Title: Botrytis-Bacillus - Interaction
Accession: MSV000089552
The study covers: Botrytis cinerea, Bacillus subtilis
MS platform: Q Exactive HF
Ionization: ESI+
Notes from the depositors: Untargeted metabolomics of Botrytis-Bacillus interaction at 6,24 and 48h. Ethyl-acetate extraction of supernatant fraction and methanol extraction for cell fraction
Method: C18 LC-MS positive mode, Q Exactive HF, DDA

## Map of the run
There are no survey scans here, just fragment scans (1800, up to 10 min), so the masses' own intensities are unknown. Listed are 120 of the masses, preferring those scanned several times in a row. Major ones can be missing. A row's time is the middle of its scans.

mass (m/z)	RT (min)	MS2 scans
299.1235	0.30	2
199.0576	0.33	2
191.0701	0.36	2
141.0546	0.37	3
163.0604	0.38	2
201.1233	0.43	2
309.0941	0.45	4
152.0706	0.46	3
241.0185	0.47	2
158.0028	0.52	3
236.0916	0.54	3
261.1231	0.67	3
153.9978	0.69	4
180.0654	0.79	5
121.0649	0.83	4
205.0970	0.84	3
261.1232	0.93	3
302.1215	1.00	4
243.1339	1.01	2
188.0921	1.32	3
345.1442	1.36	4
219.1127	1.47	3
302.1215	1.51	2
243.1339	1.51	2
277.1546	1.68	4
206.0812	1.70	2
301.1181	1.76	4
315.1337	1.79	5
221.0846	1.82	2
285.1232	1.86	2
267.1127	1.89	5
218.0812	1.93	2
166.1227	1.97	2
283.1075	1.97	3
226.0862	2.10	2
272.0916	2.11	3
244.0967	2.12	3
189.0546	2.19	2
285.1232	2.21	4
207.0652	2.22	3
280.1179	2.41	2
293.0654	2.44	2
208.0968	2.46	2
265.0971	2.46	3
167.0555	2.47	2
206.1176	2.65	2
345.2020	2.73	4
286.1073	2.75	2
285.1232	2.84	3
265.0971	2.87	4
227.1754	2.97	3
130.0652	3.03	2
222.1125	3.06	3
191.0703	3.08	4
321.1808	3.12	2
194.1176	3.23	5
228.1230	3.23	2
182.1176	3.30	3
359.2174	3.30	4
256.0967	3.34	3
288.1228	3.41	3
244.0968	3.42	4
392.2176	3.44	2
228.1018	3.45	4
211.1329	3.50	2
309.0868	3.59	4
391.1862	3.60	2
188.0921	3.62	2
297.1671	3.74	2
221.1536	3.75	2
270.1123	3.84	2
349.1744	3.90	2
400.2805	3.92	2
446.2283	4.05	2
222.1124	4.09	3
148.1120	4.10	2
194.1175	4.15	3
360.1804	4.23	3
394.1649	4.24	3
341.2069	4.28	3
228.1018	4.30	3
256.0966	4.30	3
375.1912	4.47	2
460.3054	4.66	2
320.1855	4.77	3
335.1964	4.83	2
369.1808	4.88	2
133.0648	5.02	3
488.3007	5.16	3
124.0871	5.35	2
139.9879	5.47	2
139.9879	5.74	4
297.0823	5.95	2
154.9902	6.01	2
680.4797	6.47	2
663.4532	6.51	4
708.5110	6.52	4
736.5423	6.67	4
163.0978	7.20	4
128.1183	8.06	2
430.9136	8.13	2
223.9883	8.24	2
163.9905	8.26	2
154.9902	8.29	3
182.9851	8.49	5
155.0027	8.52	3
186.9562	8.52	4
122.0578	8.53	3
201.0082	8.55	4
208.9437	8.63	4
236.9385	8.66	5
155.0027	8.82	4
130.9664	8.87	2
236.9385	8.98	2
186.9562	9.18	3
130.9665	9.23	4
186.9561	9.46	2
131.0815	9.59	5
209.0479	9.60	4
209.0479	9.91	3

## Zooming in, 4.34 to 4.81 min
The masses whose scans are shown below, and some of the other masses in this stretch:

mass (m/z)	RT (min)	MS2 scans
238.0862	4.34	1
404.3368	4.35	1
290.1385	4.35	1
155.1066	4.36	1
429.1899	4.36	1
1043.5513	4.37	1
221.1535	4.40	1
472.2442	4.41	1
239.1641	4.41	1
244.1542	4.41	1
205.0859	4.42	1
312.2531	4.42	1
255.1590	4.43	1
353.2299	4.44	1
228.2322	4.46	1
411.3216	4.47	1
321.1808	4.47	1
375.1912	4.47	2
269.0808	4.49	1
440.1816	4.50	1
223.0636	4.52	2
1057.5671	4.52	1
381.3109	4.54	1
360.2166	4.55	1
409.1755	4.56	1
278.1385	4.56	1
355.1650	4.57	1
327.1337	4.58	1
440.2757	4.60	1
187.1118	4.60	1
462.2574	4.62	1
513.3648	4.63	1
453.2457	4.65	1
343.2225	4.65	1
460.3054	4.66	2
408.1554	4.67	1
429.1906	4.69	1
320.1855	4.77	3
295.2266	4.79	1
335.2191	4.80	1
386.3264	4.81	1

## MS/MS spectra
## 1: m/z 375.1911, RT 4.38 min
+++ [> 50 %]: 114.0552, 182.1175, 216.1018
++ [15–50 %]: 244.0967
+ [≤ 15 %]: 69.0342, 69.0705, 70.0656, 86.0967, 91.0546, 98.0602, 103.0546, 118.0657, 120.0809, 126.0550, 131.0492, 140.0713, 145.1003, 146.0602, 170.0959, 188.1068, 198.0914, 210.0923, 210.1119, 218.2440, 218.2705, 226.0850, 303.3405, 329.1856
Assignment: Ion C20H27N2O5+, likely [M+H]+ of C20H26N2O5; structure open. Confidence 0.82.
Peaks: 244.0967: C14H14NO3+; 216.1018: C13H14NO2+; 210.1119: C11H16NO3+; 198.0914: C13H12NO+; 188.1068: C12H14NO+; 182.1175: C10H16NO2+; 146.0602: C9H8NO+; 120.0809: C8H10N+; 114.0552: C5H8NO2+; 69.0705: C5H9+

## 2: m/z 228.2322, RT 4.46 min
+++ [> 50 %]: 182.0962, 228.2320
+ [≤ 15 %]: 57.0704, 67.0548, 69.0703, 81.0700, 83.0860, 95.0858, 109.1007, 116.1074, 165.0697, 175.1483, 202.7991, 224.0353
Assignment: Composition C14H30NO+; not identified further.

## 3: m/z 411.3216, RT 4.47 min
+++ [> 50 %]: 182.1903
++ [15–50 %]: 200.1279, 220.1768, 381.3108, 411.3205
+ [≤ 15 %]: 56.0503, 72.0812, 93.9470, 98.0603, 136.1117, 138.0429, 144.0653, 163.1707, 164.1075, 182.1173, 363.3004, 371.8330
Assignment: Composition C23H43N2O4+; not identified further. Confidence 0.97.
Peaks: 411.3205: C23H43N2O4+ precursor; 381.3108: C22H41N2O3+ loss of CH2O; 363.3004: C22H39N2O2+ loss of CH4O2; 200.1279: C10H18NO3+; 182.1903: C12H24N+; 182.1173: C10H16NO2+; 164.1075: C10H14NO+; 144.0653: C6H10NO3+; 136.1117: C9H14N+; 98.0603: C5H8NO+; 72.0812: C4H10N+; 56.0503: C3H6N+

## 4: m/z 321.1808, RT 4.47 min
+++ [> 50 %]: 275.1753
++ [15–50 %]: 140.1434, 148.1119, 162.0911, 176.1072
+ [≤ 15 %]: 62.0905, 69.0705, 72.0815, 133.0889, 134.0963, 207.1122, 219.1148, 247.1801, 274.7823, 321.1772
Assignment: Composition C17H25N2O4+; not identified further. Confidence 0.99. Likely class: Carboxylic acids and derivatives.
Peaks: 275.1753: C16H23N2O2+ loss of CH2O2; 247.1801: C15H23N2O+ loss of C2H2O3; 207.1122: C11H15N2O2+; 176.1072: C11H14NO+; 162.0911: C10H12NO+; 148.1119: C10H14N+; 140.1434: C9H18N+; 134.0963: C9H12N+; 72.0815: C4H10N+; 69.0705: C5H9+

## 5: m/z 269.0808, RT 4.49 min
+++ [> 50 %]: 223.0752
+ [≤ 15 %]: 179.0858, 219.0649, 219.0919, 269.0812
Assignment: [M+H]+ of C16H12O4; a weak lead is Isoxepac, O=C(O)Cc1ccc2c(c1)C(=O)c1ccccc1CO2 or something close to it. Confidence 0.52.
Peaks: 269.0812: C16H13O4+ precursor; 223.0752: C15H11O2+ loss of CH2O2; 219.0649: C12H11O4+ loss of C4H2; 179.0858: C14H11+ loss of C2H2O4
Possible structures for C16H12O4 [M+H]+ (probability): 0.31 Isoxepac, O=C(O)Cc1ccc2c(c1)C(=O)c1ccccc1CO2; 0.69 other

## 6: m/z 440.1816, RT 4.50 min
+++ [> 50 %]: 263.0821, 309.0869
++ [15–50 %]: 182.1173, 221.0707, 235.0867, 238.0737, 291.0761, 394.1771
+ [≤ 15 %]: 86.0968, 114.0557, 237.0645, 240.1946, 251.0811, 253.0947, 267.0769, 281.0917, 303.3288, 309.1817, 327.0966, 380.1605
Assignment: Ion C23H26N3O6+, likely [M+H]+ of C23H25N3O6; structure open. Confidence 0.93.
Peaks: 394.1771: C22H24N3O4+ loss of CH2O2; 380.1605: C21H22N3O4+ loss of C2H4O2; 309.0869: C17H13N2O4+; 291.0761: C17H11N2O3+; 281.0917: C16H13N2O3+; 267.0769: C15H11N2O3+; 263.0821: C16H11N2O2+; 251.0811: C15H11N2O2+; 238.0737: C14H10N2O2+•; 235.0867: C15H11N2O+; 221.0707: C14H9N2O+; 182.1173: C10H16NO2+; 114.0557: C5H8NO2+; 86.0968: C5H12N+

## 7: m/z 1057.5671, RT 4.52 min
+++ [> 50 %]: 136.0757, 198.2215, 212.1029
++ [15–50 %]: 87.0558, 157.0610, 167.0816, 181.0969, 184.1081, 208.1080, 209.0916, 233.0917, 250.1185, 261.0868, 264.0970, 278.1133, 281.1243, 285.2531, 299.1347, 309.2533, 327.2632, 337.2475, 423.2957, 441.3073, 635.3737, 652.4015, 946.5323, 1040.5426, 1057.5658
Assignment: Ion C49H77N12O14+, likely [M+H]+ of C49H76N12O14; structure open. Confidence 0.98.
Peaks: 1057.5658: C49H77N12O14+ precursor; 1040.5426: C49H74N11O14+ loss of NH3; 337.2475: C17H31N5O2+•; 309.2533: C18H33N2O2+; 278.1133: C13H16N3O4+; 264.0970: C10H12N6O3+•; 261.0868: C13H13N2O4+; 250.1185: C12H16N3O3+; 233.0917: C12H13N2O3+; 212.1029: C9H14N3O3+; 209.0916: C10H13N2O3+; 208.1080: C10H14N3O2+; 198.2215: C13H28N+; 184.1081: C8H14N3O2+; 181.0969: C9H13N2O2+; 167.0816: C8H11N2O2+; 157.0610: C6H9N2O3+; 136.0757: C8H10NO+; 87.0558: C3H7N2O+
Possible structures for C49H76N12O14 [M+H]+ (probability): 0.16 Iturin A-4, CC(C)CCCCCCCCCC1CC(O)=NC(CC(N)=O)C(O)=NC(Cc2ccc(O)cc2)C(O)=NC(CC(N)=O)C(O)=NC(CCC(N)=O)C(=O)N2CCCC2C(O)=NC(CC(N)=O)C(O)=NC(CO)C(O)=N1; 0.06 C-15 iturin A, CCC(C)CCCCCCCCC1CC(=O)NC(CC(N)=O)C(=O)NC(Cc2ccc(O)cc2)C(=O)NC(CC(N)=O)C(=O)NC(CCC(N)=O)C(=O)N2CCCC2C(=O)NC(CC(N)=O)C(=O)NC(CO)C(=O)N1; 0.78 other

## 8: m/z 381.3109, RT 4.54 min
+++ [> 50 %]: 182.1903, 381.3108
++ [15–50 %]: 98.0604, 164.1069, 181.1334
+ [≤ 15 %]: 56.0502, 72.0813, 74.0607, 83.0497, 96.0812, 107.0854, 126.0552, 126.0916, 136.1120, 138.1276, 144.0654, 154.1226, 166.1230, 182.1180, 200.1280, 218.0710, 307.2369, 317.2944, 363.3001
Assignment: Ion C22H41N2O3+, likely [M+H]+ of C22H40N2O3; structure open. Confidence 0.87.
Peaks: 381.3108: C22H41N2O3+ precursor; 363.3001: C22H39N2O2+ loss of H2O; 200.1280: C10H18NO3+; 182.1903: C12H24N+; 182.1180: C10H16NO2+; 181.1334: C10H17N2O+; 164.1069: C10H14NO+; 154.1226: C9H16NO+; 144.0654: C6H10NO3+; 136.1120: C9H14N+; 126.0552: C6H8NO2+; 98.0604: C5H8NO+; 83.0497: C5H7O+; 74.0607: C3H8NO+; 72.0813: C4H10N+; 56.0502: C3H6N+
Possible structures for C22H40N2O3 [M+H]+ (probability): 0.29 CC1(C)CC2(CC(C)(C)N1O)OC1(CCCCCCCCCCC1)NC2=O; 0.04 CC1(C)CC2(CC(C)(CO)N1)OC1(CCCCCCCCCCC1)NC2=O (in silico); 0.67 other

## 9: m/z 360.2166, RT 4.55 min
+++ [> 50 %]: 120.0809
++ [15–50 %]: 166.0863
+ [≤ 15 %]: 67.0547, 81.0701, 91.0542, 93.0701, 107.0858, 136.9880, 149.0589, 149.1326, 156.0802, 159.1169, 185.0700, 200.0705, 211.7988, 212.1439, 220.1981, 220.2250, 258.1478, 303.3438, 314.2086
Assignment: Composition C21H30NO4+; not identified further. Confidence 1.00. Likely class: Carboxylic acids and derivatives.
Peaks: 166.0863: C9H12NO2+; 156.0802: C11H10N+; 120.0809: C8H10N+; 93.0701: C7H9+; 81.0701: C6H9+

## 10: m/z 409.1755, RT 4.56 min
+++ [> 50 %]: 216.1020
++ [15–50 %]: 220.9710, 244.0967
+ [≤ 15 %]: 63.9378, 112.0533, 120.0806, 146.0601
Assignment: Ion C23H25N2O5+, likely [M+H]+ of C23H24N2O5; structure open. Confidence 0.73. Likely class: Carboxylic acids and derivatives.
Peaks: 244.0967: C14H14NO3+; 216.1020: C13H14NO2+; 146.0601: C9H8NO+; 120.0806: C8H10N+

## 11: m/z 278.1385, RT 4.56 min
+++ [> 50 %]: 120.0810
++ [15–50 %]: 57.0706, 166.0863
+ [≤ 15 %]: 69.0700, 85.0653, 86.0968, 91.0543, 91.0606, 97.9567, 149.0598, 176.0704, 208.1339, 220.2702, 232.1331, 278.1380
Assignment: Ion C15H20NO4+, likely [M+H]+ of C15H19NO4; structure open. Confidence 0.99. Likely class: Carboxylic acids and derivatives.
Peaks: 278.1380: C15H20NO4+ precursor; 232.1331: C14H18NO2+ loss of CH2O2; 166.0863: C9H12NO2+; 120.0810: C8H10N+; 91.0543: C7H7+; 86.0968: C5H12N+; 85.0653: C5H9O+; 57.0706: C4H9+
Possible structures for C15H19NO4 [M+H]+ (probability): 0.15 CC(C)CC(=O)C(=O)NC(Cc1ccccc1)C(=O)O (in silico); 0.03 CCC(C)C(=O)C(=O)NC(Cc1ccccc1)C(=O)O (in silico); 0.82 other

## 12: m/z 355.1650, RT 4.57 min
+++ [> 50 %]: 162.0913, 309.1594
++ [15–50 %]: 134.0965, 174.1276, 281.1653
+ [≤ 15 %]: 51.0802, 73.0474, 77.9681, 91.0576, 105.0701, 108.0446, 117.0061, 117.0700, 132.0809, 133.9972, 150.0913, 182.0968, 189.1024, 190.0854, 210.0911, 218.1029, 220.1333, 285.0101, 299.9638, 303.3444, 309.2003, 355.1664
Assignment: Ion C20H23N2O4+, likely [M+H]+ of C20H22N2O4; structure open. Confidence 0.98. Likely class: Carboxylic acids and derivatives.
Peaks: 355.1664: C20H23N2O4+ precursor; 309.1594: C19H21N2O2+ loss of CH2O2; 281.1653: C18H21N2O+ loss of C2H2O3; 210.0911: C14H12NO+; 174.1276: C12H16N+; 162.0913: C10H12NO+; 134.0965: C9H12N+; 117.0700: C9H9+

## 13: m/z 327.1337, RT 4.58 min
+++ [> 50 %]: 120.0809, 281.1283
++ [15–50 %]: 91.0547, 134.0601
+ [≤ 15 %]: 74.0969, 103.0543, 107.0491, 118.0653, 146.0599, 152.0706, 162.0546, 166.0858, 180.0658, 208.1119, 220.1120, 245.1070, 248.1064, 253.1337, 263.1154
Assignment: Tentatively (2-(hydroxyimino)-3-phenylpropanoyl)-phenylalanine, O=C(NC(Cc1ccccc1)C(=O)O)C(Cc1ccccc1)=NO (C18H18N2O4, [M+H]+). Confidence 0.67.
Peaks: 281.1283: C17H17N2O2+ loss of CH2O2; 253.1337: C16H17N2O+ loss of C2H2O3; 220.1120: C16H14N+; 180.0658: C9H10NO3+; 146.0599: C9H8NO+; 134.0601: C8H8NO+; 120.0809: C8H10N+; 118.0653: C8H8N+; 91.0547: C7H7+
Possible structures for C18H18N2O4 [M+H]+ (probability): 0.67 (2-(hydroxyimino)-3-phenylpropanoyl)-phenylalanine, O=C(NC(Cc1ccccc1)C(=O)O)C(Cc1ccccc1)=NO; 0.33 other

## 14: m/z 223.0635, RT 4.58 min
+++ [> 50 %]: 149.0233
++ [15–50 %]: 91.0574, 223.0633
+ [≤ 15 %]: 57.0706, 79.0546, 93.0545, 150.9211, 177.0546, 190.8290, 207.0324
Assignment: Probably not a sample metabolite as such: calcium adduct ion, CaC10H15O3+. Confidence 0.57.

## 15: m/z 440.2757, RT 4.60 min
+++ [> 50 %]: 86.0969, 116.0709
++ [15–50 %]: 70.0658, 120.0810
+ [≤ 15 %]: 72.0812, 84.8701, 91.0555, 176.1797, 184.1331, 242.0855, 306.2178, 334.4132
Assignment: Ion C22H38N3O6+, likely [M+H]+ of C22H37N3O6; structure open. Confidence 0.93.
Peaks: 306.2178: C17H28N3O2+; 184.1331: C10H18NO2+; 120.0810: C8H10N+; 116.0709: C5H10NO2+; 86.0969: C5H12N+; 72.0812: C4H10N+; 70.0658: C4H8N+

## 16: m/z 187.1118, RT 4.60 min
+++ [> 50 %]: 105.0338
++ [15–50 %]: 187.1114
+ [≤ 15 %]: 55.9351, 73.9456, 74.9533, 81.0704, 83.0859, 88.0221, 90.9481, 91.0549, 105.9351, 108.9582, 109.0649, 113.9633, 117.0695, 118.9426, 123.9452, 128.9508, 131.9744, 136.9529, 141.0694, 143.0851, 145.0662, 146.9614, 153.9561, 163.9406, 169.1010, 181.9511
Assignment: Composition C13H15O+; not identified further. Confidence 0.99.
Peaks: 187.1114: C13H15O+ precursor; 169.1010: C13H13+ loss of H2O; 141.0694: C11H9+ loss of C2H6O; 109.0649: C7H9O+ loss of C6H6; 105.0338: C7H5O+ loss of C6H10; 91.0549: C7H7+ loss of C6H8O; 83.0859: C6H11+; 81.0704: C6H9+

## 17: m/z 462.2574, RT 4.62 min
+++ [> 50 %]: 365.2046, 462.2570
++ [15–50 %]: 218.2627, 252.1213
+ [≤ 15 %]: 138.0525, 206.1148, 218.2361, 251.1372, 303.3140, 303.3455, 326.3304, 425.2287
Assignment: Elutes with scan 15, and the two masses fit one molecule, C22H37N3O6, as [M+H]+ there and [M+Na]+ here. That would make the ion C22H37N3NaO6+.
Peaks: 462.2570: C22H37N3NaO6+ precursor; 365.2046: C17H30N2NaO5+ loss of C5H7NO; 252.1213: C11H19NNaO4+; 251.1372: C11H20N2NaO3+; 138.0525: C5H9NNaO2+

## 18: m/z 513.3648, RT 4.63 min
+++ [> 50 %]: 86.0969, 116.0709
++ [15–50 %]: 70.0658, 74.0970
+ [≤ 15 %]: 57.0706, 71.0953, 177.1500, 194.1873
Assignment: By mass alone: 116.0709 C5H10NO2+, 86.0969 C5H12N+.

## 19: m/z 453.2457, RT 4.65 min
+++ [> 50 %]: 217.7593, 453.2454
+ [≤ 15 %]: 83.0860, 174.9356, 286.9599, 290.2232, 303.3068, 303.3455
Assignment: Composition C22H38NaO8+; not identified further. This ion alone may not settle the call. Much of the strong signal is not assigned to this ion.

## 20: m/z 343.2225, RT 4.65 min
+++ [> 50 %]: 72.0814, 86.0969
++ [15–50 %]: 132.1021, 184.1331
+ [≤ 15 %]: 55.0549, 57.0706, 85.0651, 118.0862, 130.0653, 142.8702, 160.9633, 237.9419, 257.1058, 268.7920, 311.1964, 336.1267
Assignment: Ion C17H31N2O5+, likely [M+H]+ of C17H30N2O5; structure open. Confidence 0.97. Likely class: Carboxylic acids and derivatives.
Peaks: 184.1331: C10H18NO2+; 132.1021: C6H14NO2+; 118.0862: C5H12NO2+; 86.0969: C5H12N+; 85.0651: C5H9O+; 72.0814: C4H10N+; 57.0706: C4H9+

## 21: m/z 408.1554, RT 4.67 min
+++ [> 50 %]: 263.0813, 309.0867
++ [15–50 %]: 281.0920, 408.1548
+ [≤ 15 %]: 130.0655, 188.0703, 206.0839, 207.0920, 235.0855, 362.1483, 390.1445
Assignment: Ion C22H22N3O5+, likely [M+H]+ of C22H21N3O5; structure open. Confidence 0.96.
Peaks: 408.1548: C22H22N3O5+ precursor; 309.0867: C17H13N2O4+ loss of C5H9NO; 281.0920: C16H13N2O3+; 263.0813: C16H11N2O2+
Possible structures for C22H21N3O5 [M+H]+ (probability): 0.23 CC(C)C(NC(=O)c1cc2c([nH]c3ccccc32)c(-c2ccc(CO)o2)n1)C(=O)O (in silico); 0.77 other

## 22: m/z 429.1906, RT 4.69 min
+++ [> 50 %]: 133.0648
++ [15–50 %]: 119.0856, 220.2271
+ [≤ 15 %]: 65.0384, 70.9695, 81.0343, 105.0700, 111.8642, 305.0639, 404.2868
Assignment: Best ion formula, uncertain: C24H29O7+. Confidence 0.88.
Peaks: 133.0648: C9H9O+; 119.0856: C9H11+; 105.0700: C8H9+; 81.0343: C5H5O+; 65.0384: C5H5+

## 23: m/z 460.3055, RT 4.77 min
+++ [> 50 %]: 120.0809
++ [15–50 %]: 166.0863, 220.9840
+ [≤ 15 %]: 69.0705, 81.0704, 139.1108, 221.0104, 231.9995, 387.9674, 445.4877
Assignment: Ion C27H42NO5+, likely [M+H]+ of C27H41NO5; structure open. Confidence 0.90. Likely class: Carboxylic acids and derivatives.
Peaks: 166.0863: C9H12NO2+; 120.0809: C8H10N+; 81.0704: C6H9+; 69.0705: C5H9+

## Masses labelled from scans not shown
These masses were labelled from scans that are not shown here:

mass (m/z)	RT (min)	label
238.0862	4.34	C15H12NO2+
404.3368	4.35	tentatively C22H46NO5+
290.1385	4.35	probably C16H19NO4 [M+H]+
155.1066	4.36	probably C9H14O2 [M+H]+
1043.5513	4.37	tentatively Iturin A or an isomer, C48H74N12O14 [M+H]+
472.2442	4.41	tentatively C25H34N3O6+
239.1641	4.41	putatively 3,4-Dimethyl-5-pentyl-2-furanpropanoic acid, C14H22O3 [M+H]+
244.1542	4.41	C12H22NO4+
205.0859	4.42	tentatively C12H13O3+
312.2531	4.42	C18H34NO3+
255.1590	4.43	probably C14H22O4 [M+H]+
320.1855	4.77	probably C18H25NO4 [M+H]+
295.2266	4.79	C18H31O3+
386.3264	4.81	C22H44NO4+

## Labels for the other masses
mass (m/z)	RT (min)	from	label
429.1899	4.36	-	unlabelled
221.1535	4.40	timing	probably [M+H-H2O]+ of the molecule that gives 239.1641 (putatively 3,4-Dimethyl-5-pentyl-2-furanpropanoic acid)
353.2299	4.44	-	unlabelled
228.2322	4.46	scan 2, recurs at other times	probably C14H30NO+ (perhaps background, or a peak's tail)
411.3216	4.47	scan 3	C23H43N2O4+
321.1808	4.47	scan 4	C17H25N2O4+
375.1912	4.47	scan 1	probably C20H26N2O5 [M+H]+
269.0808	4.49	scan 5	tentatively Isoxepac or an isomer, C16H12O4 [M+H]+
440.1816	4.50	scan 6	probably C23H25N3O6 [M+H]+
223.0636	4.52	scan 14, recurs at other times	probably a calcium adduct ion (perhaps background, or a peak's tail)
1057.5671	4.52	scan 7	probably C49H76N12O14 [M+H]+
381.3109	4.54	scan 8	probably C22H40N2O3 [M+H]+
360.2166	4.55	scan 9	C21H30NO4+
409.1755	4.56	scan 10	probably C23H24N2O5 [M+H]+
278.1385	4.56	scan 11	probably C15H19NO4 [M+H]+
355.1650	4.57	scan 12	probably C20H22N2O4 [M+H]+
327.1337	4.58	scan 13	tentatively (2-(hydroxyimino)-3-phenylpropanoyl)-phenylalanine, C18H18N2O4 [M+H]+
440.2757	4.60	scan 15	probably C22H37N3O6 [M+H]+
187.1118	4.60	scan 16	C13H15O+
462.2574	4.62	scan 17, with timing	probably [M+Na]+ of the molecule that gives 440.2757 (C22H37N3O6)
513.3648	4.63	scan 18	unlabelled
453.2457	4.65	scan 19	probably C22H38NaO8+ (the spectrum may be mixed)
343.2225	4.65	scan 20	probably C17H30N2O5 [M+H]+
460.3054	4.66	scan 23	probably C27H41NO5 [M+H]+
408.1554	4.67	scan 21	probably C22H21N3O5 [M+H]+
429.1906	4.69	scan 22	tentatively C24H29O7+
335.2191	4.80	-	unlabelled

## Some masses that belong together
- At 4.41 min, 2 masses probably come from one molecule, putatively 3,4-Dimethyl-5-pentyl-2-furanpropanoic acid (C14H22O3): 239.1641 [M+H]+ and 221.1535 [M+H-H2O]+.
- At 4.60 min, 2 masses probably come from one molecule, C22H37N3O6: 440.2757 [M+H]+ and 462.2574 [M+Na]+.